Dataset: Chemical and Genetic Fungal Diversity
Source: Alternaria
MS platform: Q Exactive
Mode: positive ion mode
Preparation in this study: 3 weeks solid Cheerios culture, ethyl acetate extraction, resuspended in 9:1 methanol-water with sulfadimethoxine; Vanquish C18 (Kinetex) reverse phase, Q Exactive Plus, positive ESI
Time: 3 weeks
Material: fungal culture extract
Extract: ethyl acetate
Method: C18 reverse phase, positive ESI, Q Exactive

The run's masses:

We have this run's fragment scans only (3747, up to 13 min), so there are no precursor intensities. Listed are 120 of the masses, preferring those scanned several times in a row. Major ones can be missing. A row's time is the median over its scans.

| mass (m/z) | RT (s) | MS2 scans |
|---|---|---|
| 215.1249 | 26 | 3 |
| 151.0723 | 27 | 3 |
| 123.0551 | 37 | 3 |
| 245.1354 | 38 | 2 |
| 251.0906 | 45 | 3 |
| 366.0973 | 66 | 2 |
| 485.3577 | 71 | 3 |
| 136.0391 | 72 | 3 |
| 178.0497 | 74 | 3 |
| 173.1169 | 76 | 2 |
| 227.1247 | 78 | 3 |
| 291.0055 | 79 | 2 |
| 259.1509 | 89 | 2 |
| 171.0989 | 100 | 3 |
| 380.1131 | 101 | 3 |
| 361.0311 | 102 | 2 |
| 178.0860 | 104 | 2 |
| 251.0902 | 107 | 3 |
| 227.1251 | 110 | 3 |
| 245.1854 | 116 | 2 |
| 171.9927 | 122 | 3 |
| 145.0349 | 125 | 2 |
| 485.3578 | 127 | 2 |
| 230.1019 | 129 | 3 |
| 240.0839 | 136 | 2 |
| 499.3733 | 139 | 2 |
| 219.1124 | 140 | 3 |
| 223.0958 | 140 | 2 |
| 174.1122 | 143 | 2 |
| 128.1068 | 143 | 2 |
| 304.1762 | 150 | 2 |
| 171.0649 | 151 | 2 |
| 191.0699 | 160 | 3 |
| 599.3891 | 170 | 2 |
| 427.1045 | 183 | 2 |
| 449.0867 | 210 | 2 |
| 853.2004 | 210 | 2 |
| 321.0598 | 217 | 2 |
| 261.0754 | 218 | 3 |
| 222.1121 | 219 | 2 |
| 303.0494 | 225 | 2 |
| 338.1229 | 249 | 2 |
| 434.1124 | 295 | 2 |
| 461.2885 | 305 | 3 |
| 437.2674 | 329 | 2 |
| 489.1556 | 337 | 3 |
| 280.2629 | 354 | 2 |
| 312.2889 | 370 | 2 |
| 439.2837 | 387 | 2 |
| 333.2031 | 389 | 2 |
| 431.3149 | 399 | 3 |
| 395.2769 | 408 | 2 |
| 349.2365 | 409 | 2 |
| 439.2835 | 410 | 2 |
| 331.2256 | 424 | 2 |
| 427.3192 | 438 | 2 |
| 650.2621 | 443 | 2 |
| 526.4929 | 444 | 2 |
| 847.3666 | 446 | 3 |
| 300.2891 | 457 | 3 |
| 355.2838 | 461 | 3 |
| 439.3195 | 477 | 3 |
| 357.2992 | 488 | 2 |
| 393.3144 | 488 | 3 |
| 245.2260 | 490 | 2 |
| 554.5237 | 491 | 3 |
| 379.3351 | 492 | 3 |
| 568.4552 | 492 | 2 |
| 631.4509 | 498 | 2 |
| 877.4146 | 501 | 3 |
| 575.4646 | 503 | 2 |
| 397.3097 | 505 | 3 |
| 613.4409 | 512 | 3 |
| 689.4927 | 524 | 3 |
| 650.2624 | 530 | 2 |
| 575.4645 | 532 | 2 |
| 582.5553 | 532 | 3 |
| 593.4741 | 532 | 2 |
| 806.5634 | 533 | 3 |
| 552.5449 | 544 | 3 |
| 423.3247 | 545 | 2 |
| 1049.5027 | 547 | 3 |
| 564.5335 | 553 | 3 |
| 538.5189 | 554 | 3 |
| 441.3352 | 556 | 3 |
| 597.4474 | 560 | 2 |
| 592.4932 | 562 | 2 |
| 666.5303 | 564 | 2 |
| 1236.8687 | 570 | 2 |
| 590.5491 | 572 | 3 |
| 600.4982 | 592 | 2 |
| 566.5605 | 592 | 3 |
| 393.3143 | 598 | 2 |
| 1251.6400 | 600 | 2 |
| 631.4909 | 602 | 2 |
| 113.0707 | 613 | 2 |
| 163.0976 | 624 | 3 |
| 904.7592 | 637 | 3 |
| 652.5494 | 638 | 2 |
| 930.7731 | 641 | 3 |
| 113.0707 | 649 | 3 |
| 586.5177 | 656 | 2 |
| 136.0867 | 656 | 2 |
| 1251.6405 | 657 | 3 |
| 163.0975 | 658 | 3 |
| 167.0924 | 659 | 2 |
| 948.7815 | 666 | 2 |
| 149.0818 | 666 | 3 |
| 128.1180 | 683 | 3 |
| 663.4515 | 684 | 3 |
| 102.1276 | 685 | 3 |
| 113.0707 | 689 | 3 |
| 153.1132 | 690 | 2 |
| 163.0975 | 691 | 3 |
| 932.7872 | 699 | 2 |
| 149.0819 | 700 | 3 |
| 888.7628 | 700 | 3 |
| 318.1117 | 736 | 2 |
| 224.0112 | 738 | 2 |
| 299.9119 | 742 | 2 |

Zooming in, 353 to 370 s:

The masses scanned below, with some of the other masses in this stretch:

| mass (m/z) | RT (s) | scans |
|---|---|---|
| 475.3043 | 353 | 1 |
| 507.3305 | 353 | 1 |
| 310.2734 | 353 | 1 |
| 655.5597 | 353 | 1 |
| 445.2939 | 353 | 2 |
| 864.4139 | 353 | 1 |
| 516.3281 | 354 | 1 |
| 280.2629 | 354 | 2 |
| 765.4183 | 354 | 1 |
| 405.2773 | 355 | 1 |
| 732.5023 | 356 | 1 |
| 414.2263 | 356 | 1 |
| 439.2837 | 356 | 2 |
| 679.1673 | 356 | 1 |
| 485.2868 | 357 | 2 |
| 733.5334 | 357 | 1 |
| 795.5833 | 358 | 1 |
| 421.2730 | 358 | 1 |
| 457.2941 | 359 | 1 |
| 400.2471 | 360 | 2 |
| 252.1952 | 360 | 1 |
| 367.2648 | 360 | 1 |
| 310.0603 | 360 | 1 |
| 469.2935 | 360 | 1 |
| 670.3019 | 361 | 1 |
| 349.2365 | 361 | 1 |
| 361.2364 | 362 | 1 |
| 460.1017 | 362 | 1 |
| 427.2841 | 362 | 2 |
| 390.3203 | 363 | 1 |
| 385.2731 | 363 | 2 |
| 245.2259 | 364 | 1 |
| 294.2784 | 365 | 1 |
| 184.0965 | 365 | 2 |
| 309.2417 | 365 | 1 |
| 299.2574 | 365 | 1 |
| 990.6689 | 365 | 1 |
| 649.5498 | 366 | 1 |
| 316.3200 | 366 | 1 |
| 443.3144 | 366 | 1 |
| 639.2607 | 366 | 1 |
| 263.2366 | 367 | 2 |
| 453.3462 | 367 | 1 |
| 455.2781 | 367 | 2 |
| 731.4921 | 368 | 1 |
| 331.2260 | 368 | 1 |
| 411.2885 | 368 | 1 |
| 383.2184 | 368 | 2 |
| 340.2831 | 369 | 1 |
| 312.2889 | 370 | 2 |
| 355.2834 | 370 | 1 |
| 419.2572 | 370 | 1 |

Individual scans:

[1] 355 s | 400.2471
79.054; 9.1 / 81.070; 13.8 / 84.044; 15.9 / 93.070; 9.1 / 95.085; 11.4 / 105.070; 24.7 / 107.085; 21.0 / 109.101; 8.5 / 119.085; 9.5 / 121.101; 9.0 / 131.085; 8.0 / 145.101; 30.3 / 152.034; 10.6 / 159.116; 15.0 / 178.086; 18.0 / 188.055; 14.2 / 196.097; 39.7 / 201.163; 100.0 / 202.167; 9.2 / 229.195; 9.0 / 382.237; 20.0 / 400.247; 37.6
[M+H]+ of C24H33NO4. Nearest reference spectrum Altersetin, C1(=O)C(=C(O)C2(C)C(C=CC=CC)C=CC3CC(C)CCC32)C(O)=NC1C(C)O; the fit is partial, so an isomer is as likely. Alternative with the same formula: CC=CC=CC1C=CC2CC(C)CCC2C1(C)C(=O)c1c(O)[nH]c(C(C)O)c1O. Belongs to Organoheterocyclic compounds / Pyrrolines.
Peaks:
79.054 C6H7+
81.070 C6H9+
84.044 C4H6NO+
93.070 C7H9+
95.085 C7H11+
105.070 C8H9+
107.085 C8H11+
109.101 C8H13+
119.085 C9H11+
131.085 C10H11+
145.101 C11H13+
152.034 C7H6NO3+
159.116 C12H15+
178.086 C10H12NO2+
196.097 C10H14NO3+
201.163 C15H21+ loss of C9H13NO4
382.237 C24H32NO3+ loss of H2O
400.247 precursor

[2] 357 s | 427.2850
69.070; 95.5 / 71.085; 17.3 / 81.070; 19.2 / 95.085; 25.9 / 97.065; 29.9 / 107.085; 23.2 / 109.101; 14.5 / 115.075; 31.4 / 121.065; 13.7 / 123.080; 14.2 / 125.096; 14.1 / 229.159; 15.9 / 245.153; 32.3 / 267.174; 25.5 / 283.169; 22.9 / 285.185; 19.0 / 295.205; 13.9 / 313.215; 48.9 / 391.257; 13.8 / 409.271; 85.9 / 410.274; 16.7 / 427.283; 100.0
The ion is C27H39O4+.
Peaks:
69.070 C5H9+
71.085 C5H11+
81.070 C6H9+
95.085 C7H11+
97.065 C6H9O+
107.085 C8H11+
109.101 C8H13+
115.075 C6H11O2+
121.065 C8H9O+
123.080 C8H11O+
125.096 C8H13O+
229.159 C16H21O+ loss of C11H18O3
245.153 C16H21O2+ loss of C11H18O2
267.174 C19H23O+ loss of C8H16O3
283.169 C19H23O2+ loss of C8H16O2
285.185 C19H25O2+ loss of C8H14O2
295.205 C21H27O+ loss of C6H12O3
313.215 C21H29O2+ loss of C6H10O2
427.283 precursor

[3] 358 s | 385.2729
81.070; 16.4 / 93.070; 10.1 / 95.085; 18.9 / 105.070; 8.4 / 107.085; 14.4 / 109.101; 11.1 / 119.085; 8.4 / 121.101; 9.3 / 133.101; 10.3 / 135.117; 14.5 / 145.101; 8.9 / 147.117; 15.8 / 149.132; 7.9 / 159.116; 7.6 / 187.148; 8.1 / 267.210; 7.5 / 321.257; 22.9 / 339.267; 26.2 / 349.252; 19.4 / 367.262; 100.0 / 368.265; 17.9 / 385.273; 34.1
Ion formula probably C25H37O3+.
Peaks:
81.070 C6H9+
93.070 C7H9+
95.085 C7H11+
105.070 C8H9+
107.085 C8H11+
109.101 C8H13+
119.085 C9H11+
133.101 C10H13+
135.117 C10H15+
145.101 C11H13+
147.117 C11H15+
149.132 C11H17+
159.116 C12H15+
187.148 C14H19+ loss of C11H18O3
267.210 C20H27+ loss of C5H10O3
321.257 C24H33+ loss of CH2O2 + H2O
339.267 C24H35O+ loss of CH2O2
349.252 C25H33O+ loss of 2 H2O
367.262 C25H35O2+ loss of H2O
385.273 precursor

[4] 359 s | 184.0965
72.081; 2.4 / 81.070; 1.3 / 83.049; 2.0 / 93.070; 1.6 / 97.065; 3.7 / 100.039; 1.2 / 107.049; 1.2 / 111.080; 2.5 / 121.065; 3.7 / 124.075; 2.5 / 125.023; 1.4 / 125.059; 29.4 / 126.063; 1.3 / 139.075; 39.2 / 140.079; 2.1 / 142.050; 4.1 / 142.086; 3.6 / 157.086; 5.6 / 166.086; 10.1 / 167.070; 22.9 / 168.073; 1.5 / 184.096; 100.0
Ion C9H14NO3+, likely [M+H]+ of C9H13NO3; structure open.
Peaks:
72.081 C4H10N+ loss of C5H4O3
83.049 C5H7O+ loss of C4H7NO2
93.070 C7H9+ loss of C2H5NO3
97.065 C6H9O+ loss of C3H5NO2
111.080 C7H11O+ loss of C2H3NO2
121.065 C8H9O+ loss of CH5NO2
124.075 C7H10NO+ loss of C2H4O2
125.059 C7H9O2+ loss of C2H5NO
139.075 C8H11O2+ loss of CH3NO
142.050 C6H8NO3+ loss of C3H6
142.086 C7H12NO2+ loss of C2H2O
157.086 C8H13O3+ loss of HCN
166.086 C9H12NO2+ loss of H2O
167.070 C9H11O3+ loss of NH3
184.096 precursor
Structure candidates for C9H13NO3 [M+H]+, most likely first:
3-Aipta, CC(=O)C1=C(O)C(C(C)C)NC1=O: 15%
other: 85%

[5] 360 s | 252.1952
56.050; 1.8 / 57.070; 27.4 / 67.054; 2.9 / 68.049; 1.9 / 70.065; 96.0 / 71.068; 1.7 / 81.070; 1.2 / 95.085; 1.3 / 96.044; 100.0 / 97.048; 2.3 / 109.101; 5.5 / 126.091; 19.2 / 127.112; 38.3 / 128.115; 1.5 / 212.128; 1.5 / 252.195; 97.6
The ion is C15H26NO2+.
Peaks:
57.070 C4H9+ loss of C11H17NO2
70.065 C4H8N+ loss of C11H18O2
96.044 C5H6NO+ loss of C10H20O
109.101 C8H13+ loss of C7H13NO2
126.091 C7H12NO+ loss of C8H14O
127.112 C8H15O+ loss of C7H11NO
252.195 precursor

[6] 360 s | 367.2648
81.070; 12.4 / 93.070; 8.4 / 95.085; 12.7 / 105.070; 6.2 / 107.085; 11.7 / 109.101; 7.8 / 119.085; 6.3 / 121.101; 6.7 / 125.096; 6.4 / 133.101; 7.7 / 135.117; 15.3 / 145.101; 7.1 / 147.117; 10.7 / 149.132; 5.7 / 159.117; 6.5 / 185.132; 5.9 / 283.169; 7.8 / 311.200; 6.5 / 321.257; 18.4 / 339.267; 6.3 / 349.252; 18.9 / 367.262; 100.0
Small ions: 159.117 C12H15+, 149.132 C11H17+, 147.117 C11H15+, 145.101 C11H13+, 135.117 C10H15+, 133.101 C10H13+, 125.096 C8H13O+, 119.085 C9H11+, 109.101 C8H13+, 107.085 C8H11+, 105.070 C8H9+, 95.085 C7H11+, 93.070 C7H9+, 81.070 C6H9+. No formula scored well. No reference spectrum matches.

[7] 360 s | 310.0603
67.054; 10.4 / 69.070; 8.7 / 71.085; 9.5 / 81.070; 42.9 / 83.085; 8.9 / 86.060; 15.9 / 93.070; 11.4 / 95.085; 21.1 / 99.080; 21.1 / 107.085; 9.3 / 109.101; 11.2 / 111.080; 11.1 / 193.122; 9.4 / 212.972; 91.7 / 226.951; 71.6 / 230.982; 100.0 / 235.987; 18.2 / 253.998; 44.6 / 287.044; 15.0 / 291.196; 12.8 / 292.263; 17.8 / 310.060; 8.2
Reads as inorganic or metal-containing ion. A better scan would help confirm this.

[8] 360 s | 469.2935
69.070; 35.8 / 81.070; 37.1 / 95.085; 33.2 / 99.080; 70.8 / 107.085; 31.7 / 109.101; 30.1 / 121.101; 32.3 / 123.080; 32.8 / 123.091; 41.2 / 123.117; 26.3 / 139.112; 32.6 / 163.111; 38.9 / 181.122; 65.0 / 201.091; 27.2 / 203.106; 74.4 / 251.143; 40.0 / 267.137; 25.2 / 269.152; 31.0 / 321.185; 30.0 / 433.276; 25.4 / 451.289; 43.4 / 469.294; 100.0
Ion formula probably C29H41O5+.
Peaks:
69.070 C5H9+
81.070 C6H9+
95.085 C7H11+
99.080 C6H11O+
107.085 C8H11+
109.101 C8H13+
123.080 C8H11O+
123.117 C9H15+
139.112 C9H15O+
163.111 C11H15O+
181.122 C11H17O2+
201.091 C13H13O2+
203.106 C13H15O2+
251.143 C18H19O+
267.137 C18H19O2+
269.152 C18H21O2+
321.185 C22H25O2+ loss of C7H16O3
469.294 precursor

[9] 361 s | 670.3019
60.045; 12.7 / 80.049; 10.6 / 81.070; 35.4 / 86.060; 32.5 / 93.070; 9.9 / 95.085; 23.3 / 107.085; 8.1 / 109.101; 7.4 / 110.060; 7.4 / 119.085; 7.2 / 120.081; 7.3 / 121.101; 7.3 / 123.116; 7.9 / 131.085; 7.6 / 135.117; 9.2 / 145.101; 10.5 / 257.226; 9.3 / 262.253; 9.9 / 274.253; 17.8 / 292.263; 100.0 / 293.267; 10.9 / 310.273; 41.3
Small ions: 145.101 C11H13+, 135.117 C10H15+, 131.085 C10H11+, 123.116 C9H15+, 120.081 C8H10N+, 119.085 C9H11+, 110.060 C6H8NO+, 109.101 C8H13+, 107.085 C8H11+, 95.085 C7H11+, 93.070 C7H9+, 86.060 C4H8NO+, 81.070 C6H9+, 80.049 C5H6N+, 60.045 C2H6NO+. Candidate ion formulas, none certain: C27H48N3O16+, score 0.27. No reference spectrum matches.

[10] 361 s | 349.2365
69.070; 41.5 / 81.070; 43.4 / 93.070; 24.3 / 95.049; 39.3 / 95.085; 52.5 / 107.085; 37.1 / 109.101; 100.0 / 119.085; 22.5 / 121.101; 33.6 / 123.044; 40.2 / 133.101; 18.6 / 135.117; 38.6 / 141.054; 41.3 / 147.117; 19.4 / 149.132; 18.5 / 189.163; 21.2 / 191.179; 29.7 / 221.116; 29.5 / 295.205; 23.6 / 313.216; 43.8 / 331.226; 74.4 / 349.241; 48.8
Ion C21H33O4+, likely [M+H]+ of C21H32O4; structure open. Class: Prenol lipids.
Peaks:
69.070 C5H9+
81.070 C6H9+
93.070 C7H9+
95.049 C6H7O+
95.085 C7H11+
107.085 C8H11+
109.101 C8H13+
119.085 C9H11+
123.044 C7H7O2+
133.101 C10H13+
135.117 C10H15+
141.054 C7H9O3+
147.117 C11H15+
149.132 C11H17+
189.163 C14H21+ loss of C7H12O4
191.179 C14H23+ loss of C7H10O4
221.116 C13H17O3+ loss of C8H16O
295.205 C21H27O+ loss of 3 H2O
313.216 C21H29O2+ loss of 2 H2O
331.226 C21H31O3+ loss of H2O

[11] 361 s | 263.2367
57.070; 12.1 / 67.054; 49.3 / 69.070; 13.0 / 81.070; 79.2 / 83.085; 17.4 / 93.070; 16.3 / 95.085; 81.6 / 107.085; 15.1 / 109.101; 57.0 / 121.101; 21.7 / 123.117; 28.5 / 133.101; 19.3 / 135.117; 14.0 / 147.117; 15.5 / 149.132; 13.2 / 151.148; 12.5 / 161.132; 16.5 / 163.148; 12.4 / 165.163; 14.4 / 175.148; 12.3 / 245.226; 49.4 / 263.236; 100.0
The ion is C18H31O+. Class: Fatty Acyls.
Peaks:
57.070 C4H9+
67.054 C5H7+ loss of C13H24O
69.070 C5H9+ loss of C13H22O
81.070 C6H9+ loss of C12H22O
83.085 C6H11+ loss of C12H20O
93.070 C7H9+ loss of C11H22O
95.085 C7H11+ loss of C11H20O
107.085 C8H11+ loss of C10H20O
109.101 C8H13+ loss of C10H18O
123.117 C9H15+ loss of C9H16O
133.101 C10H13+ loss of C8H18O
135.117 C10H15+ loss of C8H16O
147.117 C11H15+ loss of C7H16O
149.132 C11H17+ loss of C7H14O
151.148 C11H19+ loss of C7H12O
161.132 C12H17+ loss of C6H14O
163.148 C12H19+ loss of C6H12O
165.163 C12H21+ loss of C6H10O
175.148 C13H19+ loss of C5H12O
245.226 C18H29+ loss of H2O
263.236 precursor

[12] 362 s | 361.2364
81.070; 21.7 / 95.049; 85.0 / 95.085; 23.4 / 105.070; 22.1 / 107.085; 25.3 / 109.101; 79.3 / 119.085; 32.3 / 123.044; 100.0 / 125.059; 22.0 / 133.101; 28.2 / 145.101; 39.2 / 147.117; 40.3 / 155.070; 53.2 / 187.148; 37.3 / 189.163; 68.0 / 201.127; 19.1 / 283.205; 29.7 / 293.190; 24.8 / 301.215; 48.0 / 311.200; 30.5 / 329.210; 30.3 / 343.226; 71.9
The ion is C22H33O4+. Class: Prenol lipids.
Peaks:
81.070 C6H9+
95.049 C6H7O+
95.085 C7H11+
105.070 C8H9+
107.085 C8H11+
109.101 C8H13+
119.085 C9H11+
123.044 C7H7O2+
125.059 C7H9O2+
133.101 C10H13+
145.101 C11H13+
147.117 C11H15+
155.070 C8H11O3+
187.148 C14H19+ loss of C8H14O4
189.163 C14H21+ loss of C8H12O4
201.127 C14H17O+ loss of C8H16O3
283.205 C20H27O+ loss of C2H6O3
293.190 C21H25O+
301.215 C20H29O2+ loss of C2H4O2
311.200 C21H27O2+
329.210 C21H29O3+ loss of CH4O
343.226 C22H31O3+ loss of H2O

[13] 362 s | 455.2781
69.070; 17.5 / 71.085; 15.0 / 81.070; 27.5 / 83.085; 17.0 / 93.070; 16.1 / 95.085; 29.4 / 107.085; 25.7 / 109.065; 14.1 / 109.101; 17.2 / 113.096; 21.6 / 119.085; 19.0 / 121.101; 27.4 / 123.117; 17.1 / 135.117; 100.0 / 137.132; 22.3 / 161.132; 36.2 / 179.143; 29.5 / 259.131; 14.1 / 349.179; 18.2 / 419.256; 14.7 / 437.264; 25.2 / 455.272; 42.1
The ion is C28H39O5+.
Peaks:
69.070 C5H9+
71.085 C5H11+
81.070 C6H9+
83.085 C6H11+
93.070 C7H9+
95.085 C7H11+
107.085 C8H11+
109.065 C7H9O+
109.101 C8H13+
113.096 C7H13O+
119.085 C9H11+
123.117 C9H15+
135.117 C10H15+
137.132 C10H17+
161.132 C12H17+
179.143 C12H19O+
419.256 C28H35O3+ loss of 2 H2O

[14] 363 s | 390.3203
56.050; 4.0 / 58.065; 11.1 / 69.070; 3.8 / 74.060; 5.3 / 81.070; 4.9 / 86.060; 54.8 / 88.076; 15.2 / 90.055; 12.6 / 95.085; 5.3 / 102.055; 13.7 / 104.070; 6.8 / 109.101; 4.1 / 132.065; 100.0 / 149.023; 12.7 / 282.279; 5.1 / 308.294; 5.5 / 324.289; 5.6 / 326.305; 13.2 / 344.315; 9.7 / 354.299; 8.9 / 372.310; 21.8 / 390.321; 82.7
Ion C21H44NO5+, likely [M+H]+ of C21H43NO5; structure open.
Peaks:
58.065 C3H8N+
74.060 C3H8NO+
81.070 C6H9+
86.060 C4H8NO+
88.076 C4H10NO+
90.055 C3H8NO2+
95.085 C7H11+
102.055 C4H8NO2+
104.070 C4H10NO2+
109.101 C8H13+
132.065 C5H10NO3+
282.279 C18H36NO+ loss of C3H8O4
308.294 C20H38NO+
324.289 C20H38NO2+
326.305 C20H40NO2+ loss of CH2O2 + H2O
344.315 C20H42NO3+ loss of CH2O2
354.299 C21H40NO3+ loss of 2 H2O
372.310 C21H42NO4+ loss of H2O
390.321 precursor
Structure candidates for C21H43NO5 [M+H]+, most likely first:
CCCCCCCCCCCCCCC(O)C(O)C(CO)NC(C)C(=O)O (in silico): 18%
other: 82%

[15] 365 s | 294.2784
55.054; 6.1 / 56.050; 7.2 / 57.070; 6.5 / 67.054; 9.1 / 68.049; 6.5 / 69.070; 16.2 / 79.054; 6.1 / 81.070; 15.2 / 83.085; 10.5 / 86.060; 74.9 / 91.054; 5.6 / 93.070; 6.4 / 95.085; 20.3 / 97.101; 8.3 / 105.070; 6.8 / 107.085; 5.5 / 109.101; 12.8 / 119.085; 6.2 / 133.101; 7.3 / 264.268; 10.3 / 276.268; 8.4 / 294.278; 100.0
The ion is C19H36NO+.
Peaks:
55.054 C4H7+
56.050 C3H6N+
57.070 C4H9+
67.054 C5H7+
68.049 C4H6N+
69.070 C5H9+
79.054 C6H7+
81.070 C6H9+
83.085 C6H11+
86.060 C4H8NO+
91.054 C7H7+
93.070 C7H9+
95.085 C7H11+ loss of C12H25NO
97.101 C7H13+ loss of C12H23NO
105.070 C8H9+
107.085 C8H11+ loss of C11H25NO
109.101 C8H13+ loss of C11H23NO
119.085 C9H11+
133.101 C10H13+
264.268 C18H34N+ loss of CH2O
276.268 C19H34N+ loss of H2O
294.278 precursor

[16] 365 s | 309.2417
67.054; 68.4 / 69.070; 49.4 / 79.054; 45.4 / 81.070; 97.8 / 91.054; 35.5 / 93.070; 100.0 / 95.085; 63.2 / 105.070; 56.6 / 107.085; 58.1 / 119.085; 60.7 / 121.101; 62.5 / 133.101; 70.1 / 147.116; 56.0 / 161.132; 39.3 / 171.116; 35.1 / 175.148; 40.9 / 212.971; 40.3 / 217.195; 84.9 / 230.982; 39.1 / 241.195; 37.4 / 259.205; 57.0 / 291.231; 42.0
The ion is C19H33O3+.
Peaks:
67.054 C5H7+
69.070 C5H9+
79.054 C6H7+
81.070 C6H9+
91.054 C7H7+
93.070 C7H9+
95.085 C7H11+
105.070 C8H9+
107.085 C8H11+
119.085 C9H11+ loss of C10H22O3
133.101 C10H13+ loss of C9H20O3
147.116 C11H15+ loss of C8H18O3
161.132 C12H17+ loss of C7H16O3
175.148 C13H19+ loss of C6H14O3
217.195 C16H25+ loss of C3H8O3
241.195 C18H25+
259.205 C18H27O+
291.231 C19H31O2+ loss of H2O

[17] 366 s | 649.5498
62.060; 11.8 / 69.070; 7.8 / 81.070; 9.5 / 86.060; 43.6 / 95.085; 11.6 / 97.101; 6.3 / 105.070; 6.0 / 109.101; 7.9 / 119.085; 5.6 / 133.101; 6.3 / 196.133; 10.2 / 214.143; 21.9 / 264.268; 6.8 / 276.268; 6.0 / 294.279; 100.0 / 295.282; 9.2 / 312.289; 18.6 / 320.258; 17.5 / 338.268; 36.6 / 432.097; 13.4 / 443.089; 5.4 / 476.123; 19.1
Small ions: 133.101 C10H13+, 119.085 C9H11+, 109.101 C8H13+, 105.070 C8H9+, 97.101 C7H13+, 95.085 C7H11+, 86.060 C4H8NO+, 81.070 C6H9+, 69.070 C5H9+, 62.060 C2H8NO+. Candidate ion formulas, none certain: C39H73N2O5+, score 0.46. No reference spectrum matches.

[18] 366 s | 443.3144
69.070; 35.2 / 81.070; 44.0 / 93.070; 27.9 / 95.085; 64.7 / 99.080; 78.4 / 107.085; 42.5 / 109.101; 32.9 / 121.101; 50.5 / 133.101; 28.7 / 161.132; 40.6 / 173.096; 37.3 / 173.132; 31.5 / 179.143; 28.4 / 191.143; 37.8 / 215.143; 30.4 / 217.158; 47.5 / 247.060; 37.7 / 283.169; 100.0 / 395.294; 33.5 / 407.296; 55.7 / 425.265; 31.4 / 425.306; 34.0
The ion is C28H43O4+.
Peaks:
69.070 C5H9+
81.070 C6H9+
93.070 C7H9+
95.085 C7H11+
99.080 C6H11O+
107.085 C8H11+
109.101 C8H13+
133.101 C10H13+
161.132 C12H17+
173.096 C12H13O+
173.132 C13H17+
179.143 C12H19O+
191.143 C13H19O+
215.143 C15H19O+
217.158 C15H21O+
283.169 C19H23O2+ loss of C9H20O2
395.294 C27H39O2+ loss of CH4O2

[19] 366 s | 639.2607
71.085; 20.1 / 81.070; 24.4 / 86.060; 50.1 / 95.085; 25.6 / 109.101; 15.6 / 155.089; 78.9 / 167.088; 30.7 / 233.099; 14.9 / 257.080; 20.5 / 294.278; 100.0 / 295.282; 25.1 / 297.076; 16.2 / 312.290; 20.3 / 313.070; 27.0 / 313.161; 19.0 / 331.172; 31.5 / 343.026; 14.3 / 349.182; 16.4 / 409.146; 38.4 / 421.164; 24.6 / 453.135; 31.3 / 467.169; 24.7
Small ions: 109.101 C8H13+, 95.085 C7H11+, 86.060 C4H8NO+, 81.070 C6H9+, 71.085 C5H11+. No formula scored well. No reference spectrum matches.

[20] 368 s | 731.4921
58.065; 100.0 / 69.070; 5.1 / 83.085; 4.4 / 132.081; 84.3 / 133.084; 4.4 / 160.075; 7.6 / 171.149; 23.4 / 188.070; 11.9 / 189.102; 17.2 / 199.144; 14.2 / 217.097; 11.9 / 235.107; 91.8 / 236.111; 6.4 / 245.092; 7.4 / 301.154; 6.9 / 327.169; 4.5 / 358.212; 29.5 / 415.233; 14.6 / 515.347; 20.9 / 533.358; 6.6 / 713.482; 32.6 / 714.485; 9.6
Neutral losses: H2O to 713.482. Small ions: 171.149 C9H19N2O+, 132.081 C9H10N+, 69.070 C5H9+, 58.065 C3H8N+. Candidate ion formulas, none certain: C40H67N4O8+, score 0.18. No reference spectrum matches.

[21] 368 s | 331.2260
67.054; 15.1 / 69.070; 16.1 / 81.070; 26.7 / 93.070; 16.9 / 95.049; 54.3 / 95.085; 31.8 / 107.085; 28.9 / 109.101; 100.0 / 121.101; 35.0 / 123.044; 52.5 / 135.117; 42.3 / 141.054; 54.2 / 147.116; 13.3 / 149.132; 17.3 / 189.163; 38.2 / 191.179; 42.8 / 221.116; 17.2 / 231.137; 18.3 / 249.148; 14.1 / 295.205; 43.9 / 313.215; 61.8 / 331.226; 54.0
Ion C21H31O3+, likely [M+H]+ of C21H30O3; structure open. Class: Prenol lipids.
Peaks:
67.054 C5H7+
69.070 C5H9+
81.070 C6H9+
93.070 C7H9+
95.049 C6H7O+
95.085 C7H11+
107.085 C8H11+
109.101 C8H13+
123.044 C7H7O2+
135.117 C10H15+ loss of C11H16O3
141.054 C7H9O3+ loss of C14H22
147.116 C11H15+ loss of C10H16O3
149.132 C11H17+ loss of C10H14O3
189.163 C14H21+ loss of C7H10O3
191.179 C14H23+ loss of C7H8O3
221.116 C13H17O3+ loss of C8H14
231.137 C15H19O2+ loss of C6H12O
249.148 C15H21O3+ loss of C6H10
295.205 C21H27O+ loss of 2 H2O
313.215 C21H29O2+ loss of H2O
331.226 precursor

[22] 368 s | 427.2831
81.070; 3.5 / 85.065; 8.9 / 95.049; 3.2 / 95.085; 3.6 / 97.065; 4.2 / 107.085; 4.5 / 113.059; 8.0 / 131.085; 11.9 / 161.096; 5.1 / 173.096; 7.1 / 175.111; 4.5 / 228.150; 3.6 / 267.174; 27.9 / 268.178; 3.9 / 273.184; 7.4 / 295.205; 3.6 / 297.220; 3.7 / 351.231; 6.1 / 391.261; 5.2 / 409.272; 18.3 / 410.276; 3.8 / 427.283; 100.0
The ion is C27H39O4+. Class: Steroids and steroid derivatives.
Peaks:
81.070 C6H9+
85.065 C5H9O+
95.049 C6H7O+
95.085 C7H11+
97.065 C6H9O+
107.085 C8H11+
113.059 C6H9O2+
131.085 C10H11+
161.096 C11H13O+
173.096 C12H13O+
175.111 C12H15O+
228.150 C16H20O+•
267.174 C19H23O+ loss of C8H16O3
273.184 C18H25O2+ loss of C9H14O2
295.205 C21H27O+ loss of C6H12O3
297.220 C21H29O+ loss of C6H10O3
351.231 C24H31O2+ loss of C3H8O2
391.261 C27H35O2+ loss of 2 H2O
409.272 C27H37O3+ loss of H2O
427.283 precursor

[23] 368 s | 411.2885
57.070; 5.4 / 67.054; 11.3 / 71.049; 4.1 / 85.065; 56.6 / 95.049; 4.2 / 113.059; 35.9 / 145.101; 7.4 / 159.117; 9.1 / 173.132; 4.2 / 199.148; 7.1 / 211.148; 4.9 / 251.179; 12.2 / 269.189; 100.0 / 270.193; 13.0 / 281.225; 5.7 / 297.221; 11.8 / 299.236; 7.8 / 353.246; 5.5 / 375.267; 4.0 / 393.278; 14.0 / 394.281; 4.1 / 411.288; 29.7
The ion is C27H39O3+. Class: Steroids and steroid derivatives.
Peaks:
57.070 C4H9+
67.054 C5H7+
71.049 C4H7O+
85.065 C5H9O+
95.049 C6H7O+
113.059 C6H9O2+
145.101 C11H13+
159.117 C12H15+
173.132 C13H17+
199.148 C15H19+
211.148 C16H19+
251.179 C19H23+ loss of C8H16O3
269.189 C19H25O+ loss of C8H14O2
281.225 C21H29+ loss of C6H10O3
297.221 C21H29O+ loss of C6H10O2
299.236 C21H31O+ loss of C6H8O2
353.246 C24H33O2+ loss of C3H6O
375.267 C27H35O+ loss of 2 H2O
393.278 C27H37O2+ loss of H2O
411.288 precursor

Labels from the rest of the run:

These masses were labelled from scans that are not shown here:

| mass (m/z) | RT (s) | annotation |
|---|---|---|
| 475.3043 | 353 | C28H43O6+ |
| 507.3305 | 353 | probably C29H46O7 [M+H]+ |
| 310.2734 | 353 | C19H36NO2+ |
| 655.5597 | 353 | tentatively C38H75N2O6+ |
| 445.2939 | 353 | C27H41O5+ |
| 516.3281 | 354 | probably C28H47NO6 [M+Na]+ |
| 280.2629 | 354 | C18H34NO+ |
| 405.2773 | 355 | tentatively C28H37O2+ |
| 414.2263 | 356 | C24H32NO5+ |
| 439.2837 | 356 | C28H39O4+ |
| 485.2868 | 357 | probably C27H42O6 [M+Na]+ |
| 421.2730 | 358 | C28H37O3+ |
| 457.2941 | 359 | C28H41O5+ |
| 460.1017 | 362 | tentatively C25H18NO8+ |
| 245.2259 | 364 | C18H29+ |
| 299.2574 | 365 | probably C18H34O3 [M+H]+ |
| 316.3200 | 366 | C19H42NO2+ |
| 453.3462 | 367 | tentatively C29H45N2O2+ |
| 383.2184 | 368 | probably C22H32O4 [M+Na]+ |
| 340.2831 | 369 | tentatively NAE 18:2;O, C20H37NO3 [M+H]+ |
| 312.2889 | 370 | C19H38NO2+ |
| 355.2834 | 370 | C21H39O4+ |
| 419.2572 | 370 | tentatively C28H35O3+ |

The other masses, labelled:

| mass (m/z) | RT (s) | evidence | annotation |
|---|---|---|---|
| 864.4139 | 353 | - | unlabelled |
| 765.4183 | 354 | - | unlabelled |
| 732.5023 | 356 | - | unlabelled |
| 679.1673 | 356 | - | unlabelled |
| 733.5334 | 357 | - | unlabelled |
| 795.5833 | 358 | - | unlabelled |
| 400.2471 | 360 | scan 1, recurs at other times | tentatively Altersetin or an isomer, C24H33NO4 [M+H]+ (perhaps background, or a peak's tail) |
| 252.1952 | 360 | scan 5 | C15H26NO2+ |
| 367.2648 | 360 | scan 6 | unlabelled |
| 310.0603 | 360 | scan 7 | probably an inorganic or metal-containing ion |
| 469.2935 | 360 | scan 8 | tentatively C29H41O5+ |
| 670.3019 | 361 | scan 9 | unlabelled |
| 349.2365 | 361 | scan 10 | probably C21H32O4 [M+H]+ |
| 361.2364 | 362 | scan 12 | C22H33O4+ |
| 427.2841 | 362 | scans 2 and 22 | C27H39O4+ |
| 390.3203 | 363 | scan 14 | probably C21H43NO5 [M+H]+ |
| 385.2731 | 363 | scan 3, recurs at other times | tentatively C25H37O3+ (perhaps background, or a peak's tail) |
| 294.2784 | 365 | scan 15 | C19H36NO+ |
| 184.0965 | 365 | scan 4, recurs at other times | probably C9H13NO3 [M+H]+ (perhaps background, or a peak's tail) |
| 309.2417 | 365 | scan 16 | C19H33O3+ |
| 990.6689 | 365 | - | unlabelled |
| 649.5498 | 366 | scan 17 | unlabelled |
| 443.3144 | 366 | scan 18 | C28H43O4+ |
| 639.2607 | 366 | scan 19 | unlabelled |
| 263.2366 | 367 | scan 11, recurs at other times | C18H31O+ (perhaps background, or a peak's tail) |
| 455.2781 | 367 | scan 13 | C28H39O5+ |
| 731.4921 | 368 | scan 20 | unlabelled |
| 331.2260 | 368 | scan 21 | probably C21H30O3 [M+H]+ |
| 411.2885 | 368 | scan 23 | C27H39O3+ |